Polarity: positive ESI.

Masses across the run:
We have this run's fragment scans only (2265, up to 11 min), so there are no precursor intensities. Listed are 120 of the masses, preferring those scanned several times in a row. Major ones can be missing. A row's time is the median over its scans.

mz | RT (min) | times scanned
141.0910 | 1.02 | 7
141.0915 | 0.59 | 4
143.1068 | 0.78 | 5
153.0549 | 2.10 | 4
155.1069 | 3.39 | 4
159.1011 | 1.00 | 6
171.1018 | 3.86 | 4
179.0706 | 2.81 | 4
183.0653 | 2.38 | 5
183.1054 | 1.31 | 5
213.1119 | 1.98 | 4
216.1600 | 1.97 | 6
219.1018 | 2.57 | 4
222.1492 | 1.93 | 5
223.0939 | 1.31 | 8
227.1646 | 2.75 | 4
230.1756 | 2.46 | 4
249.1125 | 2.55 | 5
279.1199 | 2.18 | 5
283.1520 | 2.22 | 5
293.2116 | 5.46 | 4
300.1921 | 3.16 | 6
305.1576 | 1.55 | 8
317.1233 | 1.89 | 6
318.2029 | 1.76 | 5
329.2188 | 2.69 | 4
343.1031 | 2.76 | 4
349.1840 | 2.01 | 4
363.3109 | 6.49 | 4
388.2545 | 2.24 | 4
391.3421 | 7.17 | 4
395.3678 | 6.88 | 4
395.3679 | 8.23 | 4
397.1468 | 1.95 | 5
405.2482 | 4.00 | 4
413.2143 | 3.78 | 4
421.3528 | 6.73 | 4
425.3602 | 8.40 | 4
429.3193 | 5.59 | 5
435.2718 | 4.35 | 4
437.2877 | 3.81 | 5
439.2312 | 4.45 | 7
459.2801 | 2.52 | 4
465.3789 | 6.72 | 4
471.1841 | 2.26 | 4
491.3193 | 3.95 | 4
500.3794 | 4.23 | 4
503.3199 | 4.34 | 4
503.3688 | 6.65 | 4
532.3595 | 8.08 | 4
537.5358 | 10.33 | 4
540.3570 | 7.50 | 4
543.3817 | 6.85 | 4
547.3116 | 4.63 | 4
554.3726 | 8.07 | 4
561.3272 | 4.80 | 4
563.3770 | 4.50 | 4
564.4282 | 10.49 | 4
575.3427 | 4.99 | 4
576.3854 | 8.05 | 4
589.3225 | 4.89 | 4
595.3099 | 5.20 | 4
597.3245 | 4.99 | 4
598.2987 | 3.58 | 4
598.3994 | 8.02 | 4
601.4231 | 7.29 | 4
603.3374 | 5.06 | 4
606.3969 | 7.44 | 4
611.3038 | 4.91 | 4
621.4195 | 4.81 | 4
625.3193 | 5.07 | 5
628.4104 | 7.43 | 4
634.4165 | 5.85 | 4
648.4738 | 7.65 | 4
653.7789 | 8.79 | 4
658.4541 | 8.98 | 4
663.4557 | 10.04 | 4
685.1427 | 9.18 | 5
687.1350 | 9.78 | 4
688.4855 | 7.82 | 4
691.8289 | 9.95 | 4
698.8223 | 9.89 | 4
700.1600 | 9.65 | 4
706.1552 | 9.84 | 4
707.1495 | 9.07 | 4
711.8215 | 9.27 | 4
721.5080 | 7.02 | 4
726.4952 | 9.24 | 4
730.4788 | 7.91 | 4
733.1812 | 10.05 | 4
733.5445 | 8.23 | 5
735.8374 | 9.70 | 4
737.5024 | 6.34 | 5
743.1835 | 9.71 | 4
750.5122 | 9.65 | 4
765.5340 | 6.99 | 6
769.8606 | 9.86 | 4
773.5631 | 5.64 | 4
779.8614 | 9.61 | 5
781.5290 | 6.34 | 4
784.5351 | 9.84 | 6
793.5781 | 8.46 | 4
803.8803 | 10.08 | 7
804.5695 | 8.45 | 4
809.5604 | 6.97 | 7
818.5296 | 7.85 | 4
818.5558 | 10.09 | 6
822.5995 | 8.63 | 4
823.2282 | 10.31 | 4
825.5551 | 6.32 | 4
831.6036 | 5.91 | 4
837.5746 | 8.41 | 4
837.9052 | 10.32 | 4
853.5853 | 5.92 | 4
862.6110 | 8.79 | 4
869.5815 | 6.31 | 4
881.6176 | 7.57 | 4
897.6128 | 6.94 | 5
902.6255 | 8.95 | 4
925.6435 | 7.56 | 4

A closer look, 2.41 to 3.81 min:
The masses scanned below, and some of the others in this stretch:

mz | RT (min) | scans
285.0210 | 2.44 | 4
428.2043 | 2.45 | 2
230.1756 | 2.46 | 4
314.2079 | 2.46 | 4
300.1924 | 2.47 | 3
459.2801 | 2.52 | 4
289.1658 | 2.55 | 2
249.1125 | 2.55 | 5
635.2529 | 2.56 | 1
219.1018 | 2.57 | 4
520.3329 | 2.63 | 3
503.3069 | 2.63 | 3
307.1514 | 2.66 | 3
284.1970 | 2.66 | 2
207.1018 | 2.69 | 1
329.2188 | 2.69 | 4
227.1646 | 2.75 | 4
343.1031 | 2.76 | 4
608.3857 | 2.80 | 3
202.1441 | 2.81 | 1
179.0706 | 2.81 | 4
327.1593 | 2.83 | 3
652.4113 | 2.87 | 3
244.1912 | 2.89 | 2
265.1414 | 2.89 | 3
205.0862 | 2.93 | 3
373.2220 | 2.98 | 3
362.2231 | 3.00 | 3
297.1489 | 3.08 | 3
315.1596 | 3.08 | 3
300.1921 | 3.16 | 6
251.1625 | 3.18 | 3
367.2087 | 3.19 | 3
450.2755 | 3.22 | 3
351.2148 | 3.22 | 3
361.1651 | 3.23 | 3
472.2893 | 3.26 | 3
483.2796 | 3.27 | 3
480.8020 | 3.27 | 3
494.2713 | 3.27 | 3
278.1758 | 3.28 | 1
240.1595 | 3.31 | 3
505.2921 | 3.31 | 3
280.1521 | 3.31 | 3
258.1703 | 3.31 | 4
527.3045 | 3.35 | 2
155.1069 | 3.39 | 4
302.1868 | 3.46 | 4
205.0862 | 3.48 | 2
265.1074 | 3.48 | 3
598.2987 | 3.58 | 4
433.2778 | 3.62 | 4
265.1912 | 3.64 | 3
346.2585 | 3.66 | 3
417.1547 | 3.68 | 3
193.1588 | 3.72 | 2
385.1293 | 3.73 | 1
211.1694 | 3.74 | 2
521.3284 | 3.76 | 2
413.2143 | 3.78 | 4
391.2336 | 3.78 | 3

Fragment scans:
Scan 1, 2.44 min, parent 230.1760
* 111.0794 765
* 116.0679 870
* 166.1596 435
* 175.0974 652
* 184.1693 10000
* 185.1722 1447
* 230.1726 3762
Likely formula C12H23NO3 ([M+H]+, ion C12H24NO3+). A better scan would help confirm this. (p = 0.92).
Peak formulas, by exact mass:
  230.1726 = C12H24NO3+ (precursor)
  184.1693 = C11H22NO+ loss of CH2O2
  166.1596 = C11H20N+ loss of CH2O2 + H2O
  111.0794 = C7H11O+

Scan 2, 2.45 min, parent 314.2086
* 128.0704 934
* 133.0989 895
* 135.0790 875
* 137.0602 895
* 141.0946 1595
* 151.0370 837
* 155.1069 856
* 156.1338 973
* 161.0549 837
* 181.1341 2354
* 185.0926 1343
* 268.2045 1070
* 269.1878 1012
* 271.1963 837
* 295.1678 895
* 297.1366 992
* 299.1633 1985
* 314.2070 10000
Mass differences fit CH3NO to 269.1878. By mass alone: 155.1069 C9H15O2+, 137.0602 C8H9O2+, 128.0704 C6H10NO2+.

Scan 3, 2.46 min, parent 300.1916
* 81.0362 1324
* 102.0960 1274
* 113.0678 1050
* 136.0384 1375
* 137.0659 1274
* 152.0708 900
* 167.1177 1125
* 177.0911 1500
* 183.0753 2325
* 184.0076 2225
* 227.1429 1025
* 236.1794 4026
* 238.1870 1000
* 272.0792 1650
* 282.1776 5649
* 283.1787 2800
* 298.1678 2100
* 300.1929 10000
By mass alone: 152.0708 C8H10NO2+.

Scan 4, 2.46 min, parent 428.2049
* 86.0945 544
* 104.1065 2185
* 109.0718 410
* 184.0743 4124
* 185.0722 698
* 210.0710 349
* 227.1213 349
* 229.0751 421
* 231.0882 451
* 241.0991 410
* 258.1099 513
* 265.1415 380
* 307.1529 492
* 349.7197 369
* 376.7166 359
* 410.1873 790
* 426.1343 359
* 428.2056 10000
Best ion formula, uncertain: C17H35NO9P+. A better scan would help confirm this.

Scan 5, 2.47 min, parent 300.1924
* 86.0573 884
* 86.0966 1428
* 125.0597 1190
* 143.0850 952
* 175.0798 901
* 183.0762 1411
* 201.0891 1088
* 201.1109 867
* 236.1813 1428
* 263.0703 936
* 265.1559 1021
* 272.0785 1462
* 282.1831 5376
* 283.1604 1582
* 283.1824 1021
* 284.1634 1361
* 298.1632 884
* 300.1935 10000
Mass differences fit H2O + NH3 to 265.1559. Formula candidates: C12H31NO5P+ 0.51. If C12H31NO5P+: assigned product ions: 282.1831 C12H29NO4P+, 265.1559 C12H26O4P+, 201.0891 C6H18O5P+, 143.0850 C11H11+, 125.0597 C7H9O2+, 86.0966 C5H12N+.

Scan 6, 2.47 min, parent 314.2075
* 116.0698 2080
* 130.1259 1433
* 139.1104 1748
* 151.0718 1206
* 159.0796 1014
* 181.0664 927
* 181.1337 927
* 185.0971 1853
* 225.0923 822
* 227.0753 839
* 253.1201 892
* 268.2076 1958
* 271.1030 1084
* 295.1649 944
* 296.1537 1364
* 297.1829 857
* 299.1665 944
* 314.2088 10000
By mass alone: 116.0698 C5H10NO2+.

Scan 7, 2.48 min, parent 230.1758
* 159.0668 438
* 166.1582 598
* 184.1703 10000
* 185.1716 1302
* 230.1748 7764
Likely formula C12H23NO3 ([M+H]+, ion C12H24NO3+). A better scan would help confirm this. (p = 0.91).
Peak formulas, by exact mass:
  230.1748 = C12H24NO3+ (precursor)
  184.1703 = C11H22NO+ loss of CH2O2
  166.1582 = C11H20N+ loss of CH2O2 + H2O

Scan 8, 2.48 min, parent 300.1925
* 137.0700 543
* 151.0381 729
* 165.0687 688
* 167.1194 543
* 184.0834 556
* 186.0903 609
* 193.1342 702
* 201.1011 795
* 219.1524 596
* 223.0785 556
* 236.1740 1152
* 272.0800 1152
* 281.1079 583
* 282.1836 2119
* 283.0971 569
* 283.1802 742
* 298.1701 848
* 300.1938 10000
Unassigned.

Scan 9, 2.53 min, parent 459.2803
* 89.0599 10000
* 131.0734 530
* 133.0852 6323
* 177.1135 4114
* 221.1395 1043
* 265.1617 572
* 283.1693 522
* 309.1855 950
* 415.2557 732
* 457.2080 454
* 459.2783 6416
[M+H]+ of C20H42O11, probably decaethylene glycol, OCCOCCOCCOCCOCCOCCOCCOCCOCCOCCO. A better scan would help confirm this. (p = 0.74).
Peak formulas, by exact mass:
  459.2783 = C20H43O11+ (precursor)
  133.0852 = C6H13O3+ (piece *CCOCCOCCO)
  89.0599 = C4H9O2+ (piece *CCOCCO)
Structure candidates for C20H42O11 [M+H]+, most likely first:
  decaethylene glycol, OCCOCCOCCOCCOCCOCCOCCOCCOCCOCCO 0.74
  not listed 0.26

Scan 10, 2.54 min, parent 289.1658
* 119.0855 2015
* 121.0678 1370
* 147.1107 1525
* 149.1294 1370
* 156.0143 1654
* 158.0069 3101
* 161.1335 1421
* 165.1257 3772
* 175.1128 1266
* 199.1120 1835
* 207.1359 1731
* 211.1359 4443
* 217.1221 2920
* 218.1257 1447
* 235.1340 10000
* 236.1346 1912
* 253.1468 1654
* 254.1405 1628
Best ion formula, uncertain: C14H25O6+. A better scan would help confirm this.

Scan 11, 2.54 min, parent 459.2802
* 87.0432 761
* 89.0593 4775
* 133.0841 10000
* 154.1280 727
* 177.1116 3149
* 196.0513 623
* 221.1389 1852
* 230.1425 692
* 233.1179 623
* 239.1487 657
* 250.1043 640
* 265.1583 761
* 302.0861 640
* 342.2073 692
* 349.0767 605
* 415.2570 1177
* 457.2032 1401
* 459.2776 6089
Composition C20H43O11+; not identified further.

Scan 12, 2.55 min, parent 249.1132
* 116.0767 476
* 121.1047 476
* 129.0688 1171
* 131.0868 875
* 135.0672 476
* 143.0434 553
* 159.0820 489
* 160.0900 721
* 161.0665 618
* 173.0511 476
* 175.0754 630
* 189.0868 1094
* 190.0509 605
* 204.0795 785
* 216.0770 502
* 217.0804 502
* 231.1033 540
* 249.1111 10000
Composition C14H17O4+; not identified further. A better scan would help confirm this.

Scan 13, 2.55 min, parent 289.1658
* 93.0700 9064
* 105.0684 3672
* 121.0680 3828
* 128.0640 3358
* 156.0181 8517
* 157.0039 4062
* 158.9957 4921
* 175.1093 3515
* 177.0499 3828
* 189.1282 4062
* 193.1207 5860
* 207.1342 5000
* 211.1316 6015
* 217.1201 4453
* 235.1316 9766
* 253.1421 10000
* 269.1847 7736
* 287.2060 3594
By mass alone: 93.0700 C7H9+.

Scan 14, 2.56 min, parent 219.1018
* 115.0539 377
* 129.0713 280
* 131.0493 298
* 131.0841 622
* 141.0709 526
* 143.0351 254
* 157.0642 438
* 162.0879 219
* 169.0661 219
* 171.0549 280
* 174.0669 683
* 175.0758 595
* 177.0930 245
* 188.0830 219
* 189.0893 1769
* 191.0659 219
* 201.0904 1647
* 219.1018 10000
Composition C13H15O3+; not identified further. A better scan would help confirm this.

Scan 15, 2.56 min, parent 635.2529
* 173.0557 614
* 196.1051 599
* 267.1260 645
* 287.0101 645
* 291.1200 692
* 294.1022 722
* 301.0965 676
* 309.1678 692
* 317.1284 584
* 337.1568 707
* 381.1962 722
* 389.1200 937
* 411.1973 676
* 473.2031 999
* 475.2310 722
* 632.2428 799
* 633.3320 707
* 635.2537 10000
Composition C26H44NaO16+; not identified further. This ion alone may not settle the call.

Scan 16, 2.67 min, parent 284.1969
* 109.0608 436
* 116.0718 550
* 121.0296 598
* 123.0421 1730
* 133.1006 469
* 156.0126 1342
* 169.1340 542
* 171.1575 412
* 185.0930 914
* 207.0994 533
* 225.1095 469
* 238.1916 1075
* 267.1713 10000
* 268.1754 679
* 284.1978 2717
Best ion formula, uncertain: C14H26N3O3+. (p = 0.59).
Peak formulas, by exact mass:
  284.1978 = C14H26N3O3+ (precursor)
  267.1713 = C14H23N2O3+ loss of NH3
  238.1916 = C13H24N3O+ loss of CH2O2
  169.1340 = C9H17N2O+
  133.1006 = C10H13+
  123.0421 = C5H5N3O+•
  109.0608 = C2H9N2O3+

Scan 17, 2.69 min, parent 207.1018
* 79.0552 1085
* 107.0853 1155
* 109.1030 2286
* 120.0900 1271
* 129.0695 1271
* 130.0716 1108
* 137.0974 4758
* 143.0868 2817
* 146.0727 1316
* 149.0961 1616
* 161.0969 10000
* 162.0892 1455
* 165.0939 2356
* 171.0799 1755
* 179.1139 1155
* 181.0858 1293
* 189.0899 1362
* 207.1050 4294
Composition C12H15O3+; not identified further. (p = 1.00).
Peak formulas, by exact mass:
  189.0899 = C12H13O2+ loss of H2O
  181.0858 = C10H13O3+ loss of C2H2
  171.0799 = C12H11O+ loss of 2 H2O
  161.0969 = C11H13O+ loss of CH2O2
  149.0961 = C10H13O+ loss of C2H2O2
  146.0727 = C10H10O+•
  129.0695 = C10H9+ loss of C2H6O3
  107.0853 = C8H11+

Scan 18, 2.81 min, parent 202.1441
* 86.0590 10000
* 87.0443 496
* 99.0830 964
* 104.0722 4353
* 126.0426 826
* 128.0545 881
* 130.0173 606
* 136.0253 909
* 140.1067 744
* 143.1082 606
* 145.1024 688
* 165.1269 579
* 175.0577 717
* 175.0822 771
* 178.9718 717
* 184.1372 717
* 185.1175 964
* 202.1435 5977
Likely formula C10H19NO3 ([M+H]+, ion C10H20NO3+). A better scan would help confirm this. (p = 0.78).
Peak formulas, by exact mass:
  202.1435 = C10H20NO3+ (precursor)
  185.1175 = C10H17O3+ loss of NH3
  140.1067 = C8H14NO+ loss of C2H6O2
  87.0443 = C4H7O2+
  86.0590 = C4H8NO+

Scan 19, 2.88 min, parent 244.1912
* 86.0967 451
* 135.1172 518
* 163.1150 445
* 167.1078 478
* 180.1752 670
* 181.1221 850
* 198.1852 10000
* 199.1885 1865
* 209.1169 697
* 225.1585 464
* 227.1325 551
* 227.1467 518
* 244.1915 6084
Likely formula C13H25NO3 ([M+H]+, ion C13H26NO3+). (p = 0.82).
Peak formulas, by exact mass:
  244.1915 = C13H26NO3+ (precursor)
  198.1852 = C12H24NO+ loss of CH2O2
  181.1221 = C11H17O2+
  180.1752 = C12H22N+ loss of CH2O2 + H2O
  135.1172 = C10H15+
  86.0967 = C5H12N+

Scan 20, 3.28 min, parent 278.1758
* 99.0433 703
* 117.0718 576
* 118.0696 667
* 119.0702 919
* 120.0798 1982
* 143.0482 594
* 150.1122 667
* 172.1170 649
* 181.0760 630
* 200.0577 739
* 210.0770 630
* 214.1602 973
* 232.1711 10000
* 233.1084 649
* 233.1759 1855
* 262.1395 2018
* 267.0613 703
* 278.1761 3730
Best ion formula, uncertain: C16H24NO3+.

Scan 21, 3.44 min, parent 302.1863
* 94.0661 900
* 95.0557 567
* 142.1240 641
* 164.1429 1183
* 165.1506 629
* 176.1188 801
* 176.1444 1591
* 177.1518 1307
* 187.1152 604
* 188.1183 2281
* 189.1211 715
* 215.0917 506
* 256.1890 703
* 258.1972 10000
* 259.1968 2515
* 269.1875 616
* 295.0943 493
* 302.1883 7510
Mass differences fit CO2 to 258.1972. By mass alone: 164.1429 C11H18N+. Formula candidates: C17H24N3O2+ 0.47.

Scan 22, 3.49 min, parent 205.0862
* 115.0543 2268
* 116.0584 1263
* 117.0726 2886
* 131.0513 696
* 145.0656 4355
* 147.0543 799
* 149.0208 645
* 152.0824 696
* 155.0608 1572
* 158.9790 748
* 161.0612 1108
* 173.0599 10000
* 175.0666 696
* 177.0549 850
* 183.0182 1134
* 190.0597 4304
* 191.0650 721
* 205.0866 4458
Composition C12H13O3+; not identified further. A better scan would help confirm this. (p = 0.98).
Peak formulas, by exact mass:
  205.0866 = C12H13O3+ (precursor)
  177.0549 = C10H9O3+ loss of C2H4
  173.0599 = C11H9O2+ loss of CH4O
  145.0656 = C10H9O+ loss of C2H4O2
  115.0543 = C9H7+ loss of C3H6O3

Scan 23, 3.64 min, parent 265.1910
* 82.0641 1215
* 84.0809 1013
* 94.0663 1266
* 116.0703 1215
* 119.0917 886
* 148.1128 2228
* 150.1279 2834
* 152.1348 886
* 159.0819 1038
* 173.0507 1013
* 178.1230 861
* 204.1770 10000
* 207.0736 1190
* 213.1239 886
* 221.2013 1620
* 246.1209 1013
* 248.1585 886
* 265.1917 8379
Best ion formula, uncertain: C15H25N2O2+.

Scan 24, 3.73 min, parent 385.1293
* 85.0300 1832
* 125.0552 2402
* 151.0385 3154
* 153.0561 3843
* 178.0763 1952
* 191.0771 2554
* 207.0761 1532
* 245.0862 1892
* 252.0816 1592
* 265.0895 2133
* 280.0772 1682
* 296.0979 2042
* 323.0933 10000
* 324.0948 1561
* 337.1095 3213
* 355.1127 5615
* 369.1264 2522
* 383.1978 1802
Best ion formula, uncertain: C21H21O7+. A better scan would help confirm this. Some main peaks are unassigned, so the spectrum may be mixed.

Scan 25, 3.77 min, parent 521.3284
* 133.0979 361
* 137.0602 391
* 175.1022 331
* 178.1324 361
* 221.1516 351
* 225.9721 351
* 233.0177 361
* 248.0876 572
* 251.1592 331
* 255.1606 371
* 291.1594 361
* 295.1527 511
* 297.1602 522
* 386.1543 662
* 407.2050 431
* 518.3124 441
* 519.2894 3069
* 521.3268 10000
By mass alone: 137.0602 C8H9O2+.

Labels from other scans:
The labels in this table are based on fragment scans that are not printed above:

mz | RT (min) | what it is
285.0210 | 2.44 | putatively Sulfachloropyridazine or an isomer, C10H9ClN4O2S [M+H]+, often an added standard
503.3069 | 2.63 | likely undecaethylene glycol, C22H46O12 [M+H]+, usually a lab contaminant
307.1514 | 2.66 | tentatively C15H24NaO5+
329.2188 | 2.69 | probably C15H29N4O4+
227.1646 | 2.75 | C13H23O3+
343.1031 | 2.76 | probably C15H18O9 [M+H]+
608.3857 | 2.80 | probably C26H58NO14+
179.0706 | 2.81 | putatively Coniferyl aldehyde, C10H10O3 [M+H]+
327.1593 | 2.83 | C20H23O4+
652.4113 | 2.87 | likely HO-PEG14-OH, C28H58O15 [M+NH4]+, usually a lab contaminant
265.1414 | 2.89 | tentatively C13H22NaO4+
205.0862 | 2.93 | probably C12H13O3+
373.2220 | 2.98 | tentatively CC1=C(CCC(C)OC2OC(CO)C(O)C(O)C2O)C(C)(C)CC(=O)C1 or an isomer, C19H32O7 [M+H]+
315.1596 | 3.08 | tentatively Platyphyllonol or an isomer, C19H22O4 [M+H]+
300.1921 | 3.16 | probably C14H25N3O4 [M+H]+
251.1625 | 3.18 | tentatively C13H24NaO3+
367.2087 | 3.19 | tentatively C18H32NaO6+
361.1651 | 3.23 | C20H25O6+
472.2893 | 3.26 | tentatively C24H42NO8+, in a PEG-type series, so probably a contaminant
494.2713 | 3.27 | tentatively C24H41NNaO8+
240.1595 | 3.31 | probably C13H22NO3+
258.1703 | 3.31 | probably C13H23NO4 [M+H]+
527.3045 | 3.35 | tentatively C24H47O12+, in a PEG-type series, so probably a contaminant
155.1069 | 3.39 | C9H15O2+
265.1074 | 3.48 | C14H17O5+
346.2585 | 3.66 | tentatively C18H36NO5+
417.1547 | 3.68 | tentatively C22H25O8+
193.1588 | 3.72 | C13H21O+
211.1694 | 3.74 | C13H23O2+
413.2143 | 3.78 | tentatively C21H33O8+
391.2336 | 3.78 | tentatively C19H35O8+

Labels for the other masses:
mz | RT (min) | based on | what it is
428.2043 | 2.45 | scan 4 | tentatively C17H35NO9P+
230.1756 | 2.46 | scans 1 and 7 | probably C12H23NO3 [M+H]+
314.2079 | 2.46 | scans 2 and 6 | unassigned
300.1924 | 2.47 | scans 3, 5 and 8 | unassigned
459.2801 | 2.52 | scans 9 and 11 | likely decaethylene glycol, C20H42O11 [M+H]+, usually a lab contaminant
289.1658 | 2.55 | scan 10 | tentatively C14H25O6+
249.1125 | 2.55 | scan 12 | probably C14H17O4+
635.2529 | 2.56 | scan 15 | probably C26H44NaO16+
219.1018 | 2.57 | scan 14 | probably C13H15O3+
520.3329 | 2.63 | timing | probably [M+NH4]+ of the molecule that gives 503.3069 (likely undecaethylene glycol), usually a lab contaminant
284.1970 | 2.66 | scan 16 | tentatively C14H26N3O3+
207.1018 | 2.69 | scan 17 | C12H15O3+
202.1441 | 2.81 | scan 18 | probably C10H19NO3 [M+H]+
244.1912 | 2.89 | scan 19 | probably C13H25NO3 [M+H]+
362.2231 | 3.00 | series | likely a PEG-type polymer or detergent, one of a series 44.026 Da apart in neutral mass
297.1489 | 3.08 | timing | probably [M+H-H2O]+ of the molecule that gives 315.1596 (tentatively Platyphyllonol or an isomer)
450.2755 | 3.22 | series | likely a PEG-type polymer or detergent, one of a series 44.026 Da apart in neutral mass
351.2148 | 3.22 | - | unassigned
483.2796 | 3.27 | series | likely a PEG-type polymer or detergent, one of a series 44.026 Da apart in neutral mass
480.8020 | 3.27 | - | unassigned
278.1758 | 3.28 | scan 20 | tentatively C16H24NO3+
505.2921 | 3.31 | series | likely a PEG-type polymer or detergent, one of a series 44.026 Da apart in neutral mass
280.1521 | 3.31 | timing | probably [M+Na]+ of the molecule that gives 258.1703 (C13H23NO4)
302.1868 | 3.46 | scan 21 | unassigned
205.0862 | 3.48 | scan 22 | probably C12H13O3+
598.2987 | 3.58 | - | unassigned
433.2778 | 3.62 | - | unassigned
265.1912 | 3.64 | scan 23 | tentatively C15H25N2O2+
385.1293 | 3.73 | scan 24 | tentatively C21H21O7+ (the spectrum may be mixed)
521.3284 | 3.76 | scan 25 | unassigned

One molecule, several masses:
- At 2.63 min, 2 masses probably come from one molecule, likely undecaethylene glycol (C22H46O12), usually a lab contaminant: 503.3069 [M+H]+ and 520.3329 [M+NH4]+.
- At 3.08 min, 2 masses probably come from one molecule, tentatively Platyphyllonol or an isomer (C19H22O4): 315.1596 [M+H]+ and 297.1489 [M+H-H2O]+.
- At 3.31 min, 2 masses probably come from one molecule, C13H23NO4: 258.1703 [M+H]+ and 280.1521 [M+Na]+.